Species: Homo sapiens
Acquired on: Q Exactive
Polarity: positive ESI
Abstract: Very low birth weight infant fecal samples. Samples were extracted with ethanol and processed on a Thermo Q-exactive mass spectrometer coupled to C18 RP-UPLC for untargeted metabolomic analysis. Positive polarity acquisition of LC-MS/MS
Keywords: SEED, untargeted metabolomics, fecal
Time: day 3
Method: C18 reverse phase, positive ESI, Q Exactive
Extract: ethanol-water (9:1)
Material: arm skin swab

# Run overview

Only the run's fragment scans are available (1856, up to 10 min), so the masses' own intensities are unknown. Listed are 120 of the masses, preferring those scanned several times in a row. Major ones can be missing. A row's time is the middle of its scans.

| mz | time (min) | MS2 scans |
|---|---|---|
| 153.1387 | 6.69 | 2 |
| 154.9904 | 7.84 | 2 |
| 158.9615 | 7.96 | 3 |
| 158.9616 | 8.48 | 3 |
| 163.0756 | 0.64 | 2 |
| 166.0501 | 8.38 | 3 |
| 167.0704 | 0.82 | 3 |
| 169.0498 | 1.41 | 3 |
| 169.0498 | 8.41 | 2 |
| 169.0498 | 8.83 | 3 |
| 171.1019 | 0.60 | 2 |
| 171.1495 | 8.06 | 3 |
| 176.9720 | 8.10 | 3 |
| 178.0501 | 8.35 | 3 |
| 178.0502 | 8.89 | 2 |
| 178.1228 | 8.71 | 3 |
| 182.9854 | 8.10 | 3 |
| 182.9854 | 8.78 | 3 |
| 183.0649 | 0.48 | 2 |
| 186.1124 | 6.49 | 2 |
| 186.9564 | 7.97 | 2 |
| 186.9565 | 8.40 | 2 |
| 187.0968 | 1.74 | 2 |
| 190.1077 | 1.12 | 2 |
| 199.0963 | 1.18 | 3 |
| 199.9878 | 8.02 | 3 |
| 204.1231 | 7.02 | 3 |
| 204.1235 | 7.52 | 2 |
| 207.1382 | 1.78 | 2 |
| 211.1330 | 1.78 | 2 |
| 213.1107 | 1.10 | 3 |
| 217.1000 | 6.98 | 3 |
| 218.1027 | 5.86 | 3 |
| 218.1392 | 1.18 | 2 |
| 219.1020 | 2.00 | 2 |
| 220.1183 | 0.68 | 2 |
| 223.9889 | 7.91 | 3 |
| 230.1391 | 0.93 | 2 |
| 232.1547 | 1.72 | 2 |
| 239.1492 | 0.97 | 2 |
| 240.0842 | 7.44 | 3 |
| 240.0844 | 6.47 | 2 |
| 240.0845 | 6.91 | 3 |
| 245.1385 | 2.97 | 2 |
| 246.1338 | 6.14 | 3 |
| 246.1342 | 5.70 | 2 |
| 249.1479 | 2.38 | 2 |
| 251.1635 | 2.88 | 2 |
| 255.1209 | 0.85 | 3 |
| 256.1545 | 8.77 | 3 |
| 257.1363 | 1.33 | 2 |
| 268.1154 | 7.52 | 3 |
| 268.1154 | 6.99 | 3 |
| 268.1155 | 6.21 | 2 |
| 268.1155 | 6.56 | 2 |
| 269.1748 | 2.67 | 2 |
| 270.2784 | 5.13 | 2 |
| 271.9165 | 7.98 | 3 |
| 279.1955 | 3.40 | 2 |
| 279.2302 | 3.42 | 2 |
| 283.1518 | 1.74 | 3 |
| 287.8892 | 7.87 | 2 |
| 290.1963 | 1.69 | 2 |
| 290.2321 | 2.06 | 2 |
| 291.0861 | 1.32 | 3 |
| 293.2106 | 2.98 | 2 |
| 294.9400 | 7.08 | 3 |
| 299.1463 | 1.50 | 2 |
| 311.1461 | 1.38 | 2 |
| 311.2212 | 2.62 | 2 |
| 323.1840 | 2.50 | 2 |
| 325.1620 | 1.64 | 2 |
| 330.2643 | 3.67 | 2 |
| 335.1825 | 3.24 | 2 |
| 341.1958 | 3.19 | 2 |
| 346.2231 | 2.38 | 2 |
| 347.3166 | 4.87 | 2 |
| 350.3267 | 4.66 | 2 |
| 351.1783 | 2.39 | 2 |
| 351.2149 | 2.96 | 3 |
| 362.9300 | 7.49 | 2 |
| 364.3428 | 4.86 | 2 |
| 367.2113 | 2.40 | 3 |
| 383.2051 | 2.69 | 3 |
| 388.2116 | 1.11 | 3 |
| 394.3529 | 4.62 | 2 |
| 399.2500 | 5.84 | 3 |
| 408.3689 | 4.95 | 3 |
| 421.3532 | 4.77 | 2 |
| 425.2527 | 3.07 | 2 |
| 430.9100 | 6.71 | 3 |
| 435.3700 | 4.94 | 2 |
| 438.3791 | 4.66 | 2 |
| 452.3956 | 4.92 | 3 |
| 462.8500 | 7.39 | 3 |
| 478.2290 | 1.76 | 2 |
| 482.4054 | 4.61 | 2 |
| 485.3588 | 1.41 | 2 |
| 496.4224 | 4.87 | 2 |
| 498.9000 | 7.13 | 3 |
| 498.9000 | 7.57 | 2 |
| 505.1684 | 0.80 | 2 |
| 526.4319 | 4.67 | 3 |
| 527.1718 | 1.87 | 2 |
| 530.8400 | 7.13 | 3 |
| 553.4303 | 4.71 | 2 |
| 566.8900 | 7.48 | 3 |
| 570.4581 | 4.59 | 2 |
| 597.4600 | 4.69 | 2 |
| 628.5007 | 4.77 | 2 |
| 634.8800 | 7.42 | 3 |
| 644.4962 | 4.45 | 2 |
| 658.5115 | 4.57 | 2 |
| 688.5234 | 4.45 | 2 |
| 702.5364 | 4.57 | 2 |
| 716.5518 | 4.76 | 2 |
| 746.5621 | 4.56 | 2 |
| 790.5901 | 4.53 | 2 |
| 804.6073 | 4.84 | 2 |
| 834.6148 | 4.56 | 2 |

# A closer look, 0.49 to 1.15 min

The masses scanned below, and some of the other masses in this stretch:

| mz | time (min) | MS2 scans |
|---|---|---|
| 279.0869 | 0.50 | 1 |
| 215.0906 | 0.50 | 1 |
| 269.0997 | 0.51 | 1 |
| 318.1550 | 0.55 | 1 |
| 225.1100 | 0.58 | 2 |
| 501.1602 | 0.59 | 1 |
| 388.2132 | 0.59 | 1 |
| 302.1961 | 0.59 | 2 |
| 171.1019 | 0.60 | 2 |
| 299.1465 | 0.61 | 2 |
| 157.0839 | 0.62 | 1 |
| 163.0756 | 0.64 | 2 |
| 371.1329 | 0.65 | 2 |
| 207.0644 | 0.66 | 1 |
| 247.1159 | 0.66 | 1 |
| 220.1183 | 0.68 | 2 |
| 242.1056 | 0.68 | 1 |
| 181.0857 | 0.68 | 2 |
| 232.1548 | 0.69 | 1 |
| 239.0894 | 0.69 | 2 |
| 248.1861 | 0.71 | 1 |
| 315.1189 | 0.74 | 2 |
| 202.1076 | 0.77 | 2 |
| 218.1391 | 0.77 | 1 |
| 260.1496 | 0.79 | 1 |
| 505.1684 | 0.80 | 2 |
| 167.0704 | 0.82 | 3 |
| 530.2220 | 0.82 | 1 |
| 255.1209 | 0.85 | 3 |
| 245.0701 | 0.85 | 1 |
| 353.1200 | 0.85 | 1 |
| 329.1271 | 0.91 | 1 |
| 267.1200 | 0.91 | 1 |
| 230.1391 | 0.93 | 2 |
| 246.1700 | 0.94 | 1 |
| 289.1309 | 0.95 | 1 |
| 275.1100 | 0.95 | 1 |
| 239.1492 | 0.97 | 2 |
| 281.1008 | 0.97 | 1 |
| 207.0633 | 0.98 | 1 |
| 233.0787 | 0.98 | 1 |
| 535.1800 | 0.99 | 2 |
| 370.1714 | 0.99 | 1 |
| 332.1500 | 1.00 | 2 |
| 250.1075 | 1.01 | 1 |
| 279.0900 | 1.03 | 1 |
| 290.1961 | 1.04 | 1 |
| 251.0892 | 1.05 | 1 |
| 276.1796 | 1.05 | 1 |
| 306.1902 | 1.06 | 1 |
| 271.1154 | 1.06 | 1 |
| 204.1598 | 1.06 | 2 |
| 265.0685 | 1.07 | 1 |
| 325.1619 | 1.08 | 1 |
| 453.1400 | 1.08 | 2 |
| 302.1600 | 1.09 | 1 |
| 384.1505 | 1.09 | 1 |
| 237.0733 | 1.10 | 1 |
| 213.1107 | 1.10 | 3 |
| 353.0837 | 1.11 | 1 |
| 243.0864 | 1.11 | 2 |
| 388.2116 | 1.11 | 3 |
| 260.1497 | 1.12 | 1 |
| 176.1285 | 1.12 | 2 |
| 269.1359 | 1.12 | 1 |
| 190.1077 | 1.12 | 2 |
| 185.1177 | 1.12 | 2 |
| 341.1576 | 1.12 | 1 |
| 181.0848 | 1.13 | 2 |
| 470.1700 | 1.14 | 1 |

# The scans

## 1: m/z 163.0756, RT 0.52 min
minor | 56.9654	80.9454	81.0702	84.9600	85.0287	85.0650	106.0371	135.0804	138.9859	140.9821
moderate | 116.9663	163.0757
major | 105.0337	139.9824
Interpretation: The ion is C10H11O2+.
Peak assignments:
  85.0287: C4H5O2+ loss of C6H6
  105.0337: C7H5O+ loss of C3H6O
  163.0757: precursor

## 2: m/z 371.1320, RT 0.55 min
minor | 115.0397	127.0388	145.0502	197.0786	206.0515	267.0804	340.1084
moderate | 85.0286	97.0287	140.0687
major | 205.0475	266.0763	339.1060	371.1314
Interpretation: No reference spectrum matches. Formula: undetermined. Precursor loses CH4O to 339.1060. Fragments with one fitting formula: 115.0397 C5H7O3+, 85.0286 C4H5O2+.

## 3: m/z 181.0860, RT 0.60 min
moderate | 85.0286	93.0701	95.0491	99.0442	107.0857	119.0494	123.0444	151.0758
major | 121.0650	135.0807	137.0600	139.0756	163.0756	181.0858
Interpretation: The ion is C10H13O3+.
Peak assignments:
  85.0286: C4H5O2+ loss of C6H8O
  93.0701: C7H9+ loss of C3H4O3
  95.0491: C6H7O+ loss of C4H6O2
  99.0442: C5H7O2+ loss of C5H6O
  107.0857: C8H11+ loss of C2H2O3
  119.0494: C8H7O+ loss of C2H6O2
  121.0650: C8H9O+ loss of C2H4O2
  123.0444: C7H7O2+ loss of C3H6O
  135.0807: C9H11O+ loss of CH2O2
  137.0600: C8H9O2+ loss of C2H4O
  139.0756: C8H11O2+ loss of C2H2O
  151.0758: C9H11O2+ loss of CH2O
  163.0756: C10H11O2+ loss of H2O
  181.0858: precursor

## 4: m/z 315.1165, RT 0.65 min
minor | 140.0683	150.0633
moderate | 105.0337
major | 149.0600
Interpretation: Best ion formula, uncertain: C11H20N2NaO7+. Another ion of the same compound would help confirm this.
Peak assignments:
  105.0337: C7H5O+
  140.0683: C5H11NNaO2+ loss of C6H9NO5
  149.0600: C9H9O2+

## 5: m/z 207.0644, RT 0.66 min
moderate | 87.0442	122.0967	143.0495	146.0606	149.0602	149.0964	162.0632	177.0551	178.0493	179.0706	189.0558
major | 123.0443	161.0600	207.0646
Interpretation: Best ion formula, uncertain: C11H11O4+.
Peak assignments:
  87.0442: C4H7O2+ loss of C7H4O2
  123.0443: C7H7O2+ loss of C4H4O2
  143.0495: C10H7O+ loss of CH2O2 + H2O
  149.0602: C9H9O2+ loss of C2H2O2
  161.0600: C10H9O2+ loss of CH2O2
  177.0551: C10H9O3+ loss of CH2O
  179.0706: C10H11O3+ loss of CO
  189.0558: C11H9O3+ loss of H2O
  207.0646: precursor

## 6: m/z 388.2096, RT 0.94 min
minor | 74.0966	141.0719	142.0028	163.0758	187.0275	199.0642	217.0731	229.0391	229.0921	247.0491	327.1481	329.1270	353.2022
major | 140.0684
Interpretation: Best ion formula, uncertain: C22H30NO5+. This scan alone may not settle the call. Some main peaks are unassigned, so the spectrum may be mixed.

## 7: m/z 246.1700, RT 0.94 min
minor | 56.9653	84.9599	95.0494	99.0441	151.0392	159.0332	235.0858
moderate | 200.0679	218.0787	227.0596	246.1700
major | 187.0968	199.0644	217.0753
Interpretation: Likely formula C12H24NO4 ([M]+, ion C12H24NO4+). Some main peaks are unassigned, so the spectrum may be mixed.

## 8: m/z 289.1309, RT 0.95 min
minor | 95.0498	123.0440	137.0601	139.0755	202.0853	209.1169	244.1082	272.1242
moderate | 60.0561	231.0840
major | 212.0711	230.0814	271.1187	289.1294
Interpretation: Best ion formula, uncertain: C14H17N4O3+. This scan alone may not settle the call.
Peak assignments:
  95.0498: C6H7O+ loss of C8H10N4O2
  123.0440: C7H7O2+ loss of C7H10N4O
  137.0601: C8H9O2+ loss of C6H8N4O
  139.0755: C8H11O2+ loss of C6H6N4O
  212.0711: C13H10NO2+ loss of CH7N3O
  230.0814: C13H12NO3+ loss of CH5N3
  244.1082: C13H14N3O2+ loss of CH3NO
  271.1187: C14H15N4O2+ loss of H2O
  289.1294: precursor

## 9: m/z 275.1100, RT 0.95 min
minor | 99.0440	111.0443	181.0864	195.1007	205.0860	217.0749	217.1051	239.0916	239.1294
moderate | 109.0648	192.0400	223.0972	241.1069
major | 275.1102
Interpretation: Likely calcium adduct ion: CaC10H23N2O2S+.

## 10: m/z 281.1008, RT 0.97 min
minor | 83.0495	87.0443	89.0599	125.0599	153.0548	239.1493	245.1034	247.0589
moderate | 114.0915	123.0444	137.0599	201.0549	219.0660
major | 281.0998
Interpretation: Best ion formula, uncertain: C10H13N6O4+. This scan alone may not settle the call.
Peak assignments:
  83.0495: C5H7O+ loss of C5H6N6O3
  87.0443: C4H7O2+ loss of C6H6N6O2
  89.0599: C4H9O2+ loss of C6H4N6O2
  247.0589: C9H7N6O3+
  281.0998: precursor

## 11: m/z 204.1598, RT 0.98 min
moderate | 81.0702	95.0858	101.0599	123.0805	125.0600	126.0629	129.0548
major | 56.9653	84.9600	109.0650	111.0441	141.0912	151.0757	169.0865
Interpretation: Likely formula C10H18O3 ([M+NH4]+, ion C10H22NO3+). Some main peaks are unassigned, so the spectrum may be mixed.

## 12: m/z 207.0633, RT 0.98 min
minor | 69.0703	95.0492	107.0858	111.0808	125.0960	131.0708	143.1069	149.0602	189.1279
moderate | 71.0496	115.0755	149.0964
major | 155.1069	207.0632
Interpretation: Best ion formula, uncertain: C9H12NaO4+.

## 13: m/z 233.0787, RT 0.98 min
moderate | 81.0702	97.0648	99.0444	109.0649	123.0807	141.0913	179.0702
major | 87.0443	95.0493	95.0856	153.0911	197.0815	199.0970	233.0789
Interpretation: Best ion formula, uncertain: C11H14NaO4+. This scan alone may not settle the call.
Peak assignments:
  81.0702: C6H9+ loss of C5H5NaO4
  87.0443: C4H7O2+ loss of C7H7NaO2
  95.0493: C6H7O+ loss of C5H7NaO3
  95.0856: C7H11+ loss of C4H3NaO4
  97.0648: C6H9O+ loss of C5H5NaO3
  99.0444: C5H7O2+ loss of C6H7NaO2
  109.0649: C7H9O+ loss of C4H5NaO3
  141.0913: C8H13O2+ loss of C3HNaO2
  153.0911: C9H13O2+ loss of C2HNaO2
  179.0702: C10H11O3+ loss of CH3NaO
  197.0815: C10H13O4+ loss of CHNa
  233.0789: precursor

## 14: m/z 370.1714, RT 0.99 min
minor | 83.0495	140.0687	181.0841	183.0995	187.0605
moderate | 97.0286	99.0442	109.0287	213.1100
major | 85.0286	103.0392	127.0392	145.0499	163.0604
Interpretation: Likely formula C14H24O10 ([M+NH4]+, ion C14H28NO10+). Likely class: Saccharolipids.
Peak assignments:
  83.0495: C5H7O+
  85.0286: C4H5O2+
  97.0286: C5H5O2+
  99.0442: C5H7O2+
  103.0392: C4H7O3+
  109.0287: C6H5O2+
  127.0392: C6H7O3+
  145.0499: C6H9O4+
  163.0604: C6H11O5+
  187.0605: C8H11O5+
Candidates for C14H24O10 [M+NH4]+, with the chance of each:
  CCOC1OC(COC(=O)CC(C)(O)CC(=O)O)C(O)C(O)C1O: 23%
  CCOC1OC(CO)C(OC(=O)CC(C)(O)CC(=O)O)C(O)C1O: 7%
  something else: 70%

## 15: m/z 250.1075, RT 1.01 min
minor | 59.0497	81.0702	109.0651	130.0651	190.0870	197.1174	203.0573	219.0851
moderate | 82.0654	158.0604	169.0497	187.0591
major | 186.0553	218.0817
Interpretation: Likely formula C13H15NO4 ([M+H]+, ion C13H16NO4+).
Peak assignments:
  59.0497: C3H7O+ loss of C10H9NO3
  81.0702: C6H9+ loss of C7H7NO4
  82.0654: C5H8N+ loss of C8H8O4
  130.0651: C9H8N+ loss of C4H8O4
  158.0604: C10H8NO+ loss of C3H8O3
  169.0497: C8H9O4+ loss of C5H7N
  186.0553: C11H8NO2+
  190.0870: C11H12NO2+ loss of C2H4O2
  218.0817: C12H12NO3+ loss of CH4O

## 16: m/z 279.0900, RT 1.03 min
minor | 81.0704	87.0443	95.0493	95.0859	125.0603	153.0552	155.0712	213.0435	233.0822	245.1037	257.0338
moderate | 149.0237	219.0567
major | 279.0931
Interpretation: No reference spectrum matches. Formula: undetermined. Precursor loses H2S to 245.1037. Fragments with one fitting formula: 155.0712 C8H11O3+, 125.0603 C7H9O2+, 95.0859 C7H11+, 87.0443 C4H7O2+, 81.0704 C6H9+.

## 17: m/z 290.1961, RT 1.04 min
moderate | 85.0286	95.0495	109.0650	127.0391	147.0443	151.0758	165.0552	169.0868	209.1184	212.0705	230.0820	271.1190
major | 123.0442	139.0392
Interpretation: Likely formula C14H24O5 ([M+NH4]+, ion C14H28NO5+). This scan alone may not settle the call.
Peak assignments:
  85.0286: C4H5O2+
  95.0495: C6H7O+
  109.0650: C7H9O+
  123.0442: C7H7O2+
  127.0391: C6H7O3+
  139.0392: C7H7O3+
  147.0443: C9H7O2+
  151.0758: C9H11O2+
  209.1184: C12H17O3+

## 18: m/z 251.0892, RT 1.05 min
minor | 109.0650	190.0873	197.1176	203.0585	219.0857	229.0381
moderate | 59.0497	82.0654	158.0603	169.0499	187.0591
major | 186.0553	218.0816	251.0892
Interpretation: Best ion formula, uncertain: C11H16NaO5+. This scan alone may not settle the call. Some main peaks are unassigned, so the spectrum may be mixed.

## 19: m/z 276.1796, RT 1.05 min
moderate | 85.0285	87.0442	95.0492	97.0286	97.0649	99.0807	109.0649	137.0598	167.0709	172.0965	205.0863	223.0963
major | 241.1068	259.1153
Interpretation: Best ion formula, uncertain: C13H26NO5+. This scan alone may not settle the call.

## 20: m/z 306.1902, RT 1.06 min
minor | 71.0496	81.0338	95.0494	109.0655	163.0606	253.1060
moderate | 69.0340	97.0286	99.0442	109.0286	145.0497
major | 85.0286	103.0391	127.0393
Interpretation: Likely formula C14H24O6 ([M+NH4]+, ion C14H28NO6+).
Peak assignments:
  69.0340: C4H5O+
  71.0496: C4H7O+
  81.0338: C5H5O+
  85.0286: C4H5O2+
  95.0494: C6H7O+
  97.0286: C5H5O2+
  99.0442: C5H7O2+
  103.0391: C4H7O3+
  109.0286: C6H5O2+
  109.0655: C7H9O+
  127.0393: C6H7O3+
  145.0497: C6H9O4+ loss of C8H19NO2
  163.0606: C6H11O5+ loss of C8H17NO

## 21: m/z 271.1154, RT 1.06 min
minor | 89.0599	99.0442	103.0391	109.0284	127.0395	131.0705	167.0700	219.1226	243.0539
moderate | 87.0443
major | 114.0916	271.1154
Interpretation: Best ion formula, uncertain: C11H20NaO6+. This scan alone may not settle the call. Some main peaks are unassigned, so the spectrum may be mixed.

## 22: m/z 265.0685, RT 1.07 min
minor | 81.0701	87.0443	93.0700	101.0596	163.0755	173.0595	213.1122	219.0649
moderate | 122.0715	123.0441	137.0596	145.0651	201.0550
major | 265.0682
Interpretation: Likely formula C11H14O6 ([M+Na]+, ion C11H14NaO6+). This scan alone may not settle the call.
Peak assignments:
  81.0701: C6H9+ loss of C5H5NaO6
  87.0443: C4H7O2+ loss of C7H7NaO4
  93.0700: C7H9+ loss of C4H5NaO6
  101.0596: C5H9O2+ loss of C6H5NaO4
  123.0441: C7H7O2+ loss of C4H7NaO4
  137.0596: C8H9O2+ loss of C3H5NaO4
  145.0651: C10H9O+
  163.0755: C10H11O2+ loss of CH3NaO4
  173.0595: C11H9O2+
  265.0682: precursor

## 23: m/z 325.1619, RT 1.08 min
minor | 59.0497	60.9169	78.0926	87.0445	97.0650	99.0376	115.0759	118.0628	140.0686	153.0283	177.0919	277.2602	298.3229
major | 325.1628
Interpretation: The ion is C15H26NaO6+. This scan alone may not settle the call.

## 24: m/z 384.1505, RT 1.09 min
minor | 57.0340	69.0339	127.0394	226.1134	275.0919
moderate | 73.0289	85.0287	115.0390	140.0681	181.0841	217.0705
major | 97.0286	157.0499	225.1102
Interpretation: Likely formula C14H22O11 ([M+NH4]+, ion C14H26NO11+).
Peak assignments:
  69.0339: C4H5O+
  73.0289: C3H5O2+
  85.0287: C4H5O2+
  97.0286: C5H5O2+
  115.0390: C5H7O3+
  127.0394: C6H7O3+
  157.0499: C7H9O4+
  217.0705: C9H13O6+ loss of C5H13NO5

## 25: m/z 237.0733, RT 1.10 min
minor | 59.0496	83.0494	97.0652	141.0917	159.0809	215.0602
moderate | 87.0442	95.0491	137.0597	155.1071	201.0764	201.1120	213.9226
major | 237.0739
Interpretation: Likely formula C10H14O5 ([M+Na]+, ion C10H14NaO5+). This scan alone may not settle the call.
Peak assignments:
  59.0496: C3H7O+ loss of C7H7NaO4
  83.0494: C5H7O+ loss of C5H7NaO4
  87.0442: C4H7O2+ loss of C6H7NaO3
  95.0491: C6H7O+ loss of C4H7NaO4
  97.0652: C6H9O+ loss of C4H5NaO4
  137.0597: C8H9O2+ loss of C2H5NaO3
  141.0917: C8H13O2+ loss of C2HNaO3
  201.0764: C9H13O5+ loss of CHNa
  237.0739: precursor

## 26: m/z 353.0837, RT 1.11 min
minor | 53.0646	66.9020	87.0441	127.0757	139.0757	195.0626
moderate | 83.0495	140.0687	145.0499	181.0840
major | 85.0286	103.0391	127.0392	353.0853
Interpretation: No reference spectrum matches. Ranked ion formulas (unconfirmed): C14H18NaO9+, score 0.23. Fragments with one fitting formula: 103.0391 C4H7O3+, 87.0441 C4H7O2+, 85.0286 C4H5O2+.

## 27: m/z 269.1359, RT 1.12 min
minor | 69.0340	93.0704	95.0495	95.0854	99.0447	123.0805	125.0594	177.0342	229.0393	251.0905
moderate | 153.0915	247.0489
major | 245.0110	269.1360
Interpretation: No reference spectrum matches. Formula: undetermined. Fragments with one fitting formula: 99.0447 C5H7O2+, 95.0854 C7H11+, 93.0704 C7H9+.

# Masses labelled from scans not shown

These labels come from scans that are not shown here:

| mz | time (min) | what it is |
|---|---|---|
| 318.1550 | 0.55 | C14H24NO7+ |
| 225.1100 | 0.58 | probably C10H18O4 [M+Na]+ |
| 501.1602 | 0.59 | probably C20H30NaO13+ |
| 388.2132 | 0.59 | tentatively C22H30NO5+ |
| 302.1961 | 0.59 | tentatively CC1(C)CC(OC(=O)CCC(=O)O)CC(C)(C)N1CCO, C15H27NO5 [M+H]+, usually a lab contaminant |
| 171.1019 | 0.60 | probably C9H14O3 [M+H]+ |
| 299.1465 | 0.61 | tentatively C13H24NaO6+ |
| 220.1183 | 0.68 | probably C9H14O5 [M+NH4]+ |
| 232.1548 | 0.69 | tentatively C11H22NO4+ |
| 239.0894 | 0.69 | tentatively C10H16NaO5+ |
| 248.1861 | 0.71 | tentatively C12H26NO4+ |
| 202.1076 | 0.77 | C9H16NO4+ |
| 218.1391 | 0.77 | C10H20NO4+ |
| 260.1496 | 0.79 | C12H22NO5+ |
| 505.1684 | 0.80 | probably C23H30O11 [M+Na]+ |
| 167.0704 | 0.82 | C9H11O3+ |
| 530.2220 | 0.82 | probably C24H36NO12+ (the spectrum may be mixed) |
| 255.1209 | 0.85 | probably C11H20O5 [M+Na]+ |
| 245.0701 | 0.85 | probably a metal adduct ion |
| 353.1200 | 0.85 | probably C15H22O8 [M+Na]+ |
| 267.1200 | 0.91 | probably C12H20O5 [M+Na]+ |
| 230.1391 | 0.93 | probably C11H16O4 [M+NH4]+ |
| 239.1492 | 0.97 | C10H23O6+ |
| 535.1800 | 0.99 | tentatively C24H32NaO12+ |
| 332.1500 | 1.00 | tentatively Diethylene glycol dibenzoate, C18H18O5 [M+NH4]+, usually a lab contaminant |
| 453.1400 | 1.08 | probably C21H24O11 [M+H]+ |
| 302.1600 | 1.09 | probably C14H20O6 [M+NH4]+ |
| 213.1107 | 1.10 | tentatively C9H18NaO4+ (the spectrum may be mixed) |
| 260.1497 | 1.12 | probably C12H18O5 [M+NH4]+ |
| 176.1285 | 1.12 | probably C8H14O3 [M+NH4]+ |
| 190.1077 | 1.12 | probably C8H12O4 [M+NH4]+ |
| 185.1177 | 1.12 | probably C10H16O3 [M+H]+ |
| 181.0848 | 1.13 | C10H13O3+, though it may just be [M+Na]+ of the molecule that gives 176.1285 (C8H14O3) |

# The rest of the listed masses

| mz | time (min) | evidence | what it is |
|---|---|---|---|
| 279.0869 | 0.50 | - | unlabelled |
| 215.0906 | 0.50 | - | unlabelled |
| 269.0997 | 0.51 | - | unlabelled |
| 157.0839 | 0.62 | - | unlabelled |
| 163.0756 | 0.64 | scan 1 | C10H11O2+ |
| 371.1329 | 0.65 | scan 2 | unlabelled |
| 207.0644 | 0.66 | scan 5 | tentatively C11H11O4+ |
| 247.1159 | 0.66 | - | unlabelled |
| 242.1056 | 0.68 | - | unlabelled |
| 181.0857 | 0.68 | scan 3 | C10H13O3+ |
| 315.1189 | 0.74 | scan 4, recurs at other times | tentatively C11H20N2NaO7+ (perhaps background, or a peak's tail) |
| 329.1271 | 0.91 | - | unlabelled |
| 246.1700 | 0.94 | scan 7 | probably C12H24NO4 [M]+ (the spectrum may be mixed) |
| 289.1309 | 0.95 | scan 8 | tentatively C14H17N4O3+ |
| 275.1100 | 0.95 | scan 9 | probably a calcium adduct ion |
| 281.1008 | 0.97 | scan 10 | tentatively C10H13N6O4+ |
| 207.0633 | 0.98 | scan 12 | tentatively C9H12NaO4+ |
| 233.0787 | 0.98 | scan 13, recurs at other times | tentatively C11H14NaO4+ (perhaps background, or a peak's tail) |
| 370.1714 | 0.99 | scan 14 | probably C14H24O10 [M+NH4]+ |
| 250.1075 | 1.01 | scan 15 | probably C13H15NO4 [M+H]+ |
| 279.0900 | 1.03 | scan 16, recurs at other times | unlabelled (perhaps background, or a peak's tail) |
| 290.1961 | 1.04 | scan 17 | probably C14H24O5 [M+NH4]+ |
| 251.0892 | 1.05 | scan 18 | tentatively C11H16NaO5+ (the spectrum may be mixed) |
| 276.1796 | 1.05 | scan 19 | tentatively C13H26NO5+ |
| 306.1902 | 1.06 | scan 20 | probably C14H24O6 [M+NH4]+ |
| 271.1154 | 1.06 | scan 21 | tentatively C11H20NaO6+ (the spectrum may be mixed) |
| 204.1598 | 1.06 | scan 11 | probably C10H18O3 [M+NH4]+ (the spectrum may be mixed) |
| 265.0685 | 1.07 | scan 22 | probably C11H14O6 [M+Na]+ |
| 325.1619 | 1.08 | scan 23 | probably C15H26NaO6+ |
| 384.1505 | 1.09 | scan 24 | probably C14H22O11 [M+NH4]+ |
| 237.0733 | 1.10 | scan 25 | probably C10H14O5 [M+Na]+ |
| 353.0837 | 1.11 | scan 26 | unlabelled |
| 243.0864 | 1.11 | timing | probably [M+H]+ of the molecule that gives 265.0685 (C11H14O6) |
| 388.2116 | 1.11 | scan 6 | tentatively C22H30NO5+ (the spectrum may be mixed) |
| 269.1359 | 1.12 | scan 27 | unlabelled |
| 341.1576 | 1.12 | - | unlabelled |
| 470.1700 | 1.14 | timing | probably [M+NH4]+ of the molecule that gives 453.1400 (C21H24O11) |

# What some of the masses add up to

- At 1.07 min, 2 masses probably come from one molecule, C11H14O6: 265.0685 [M+Na]+ and 243.0864 [M+H]+.
- At 1.08 min, 2 masses probably come from one molecule, C21H24O11: 453.1400 [M+H]+ and 470.1700 [M+NH4]+.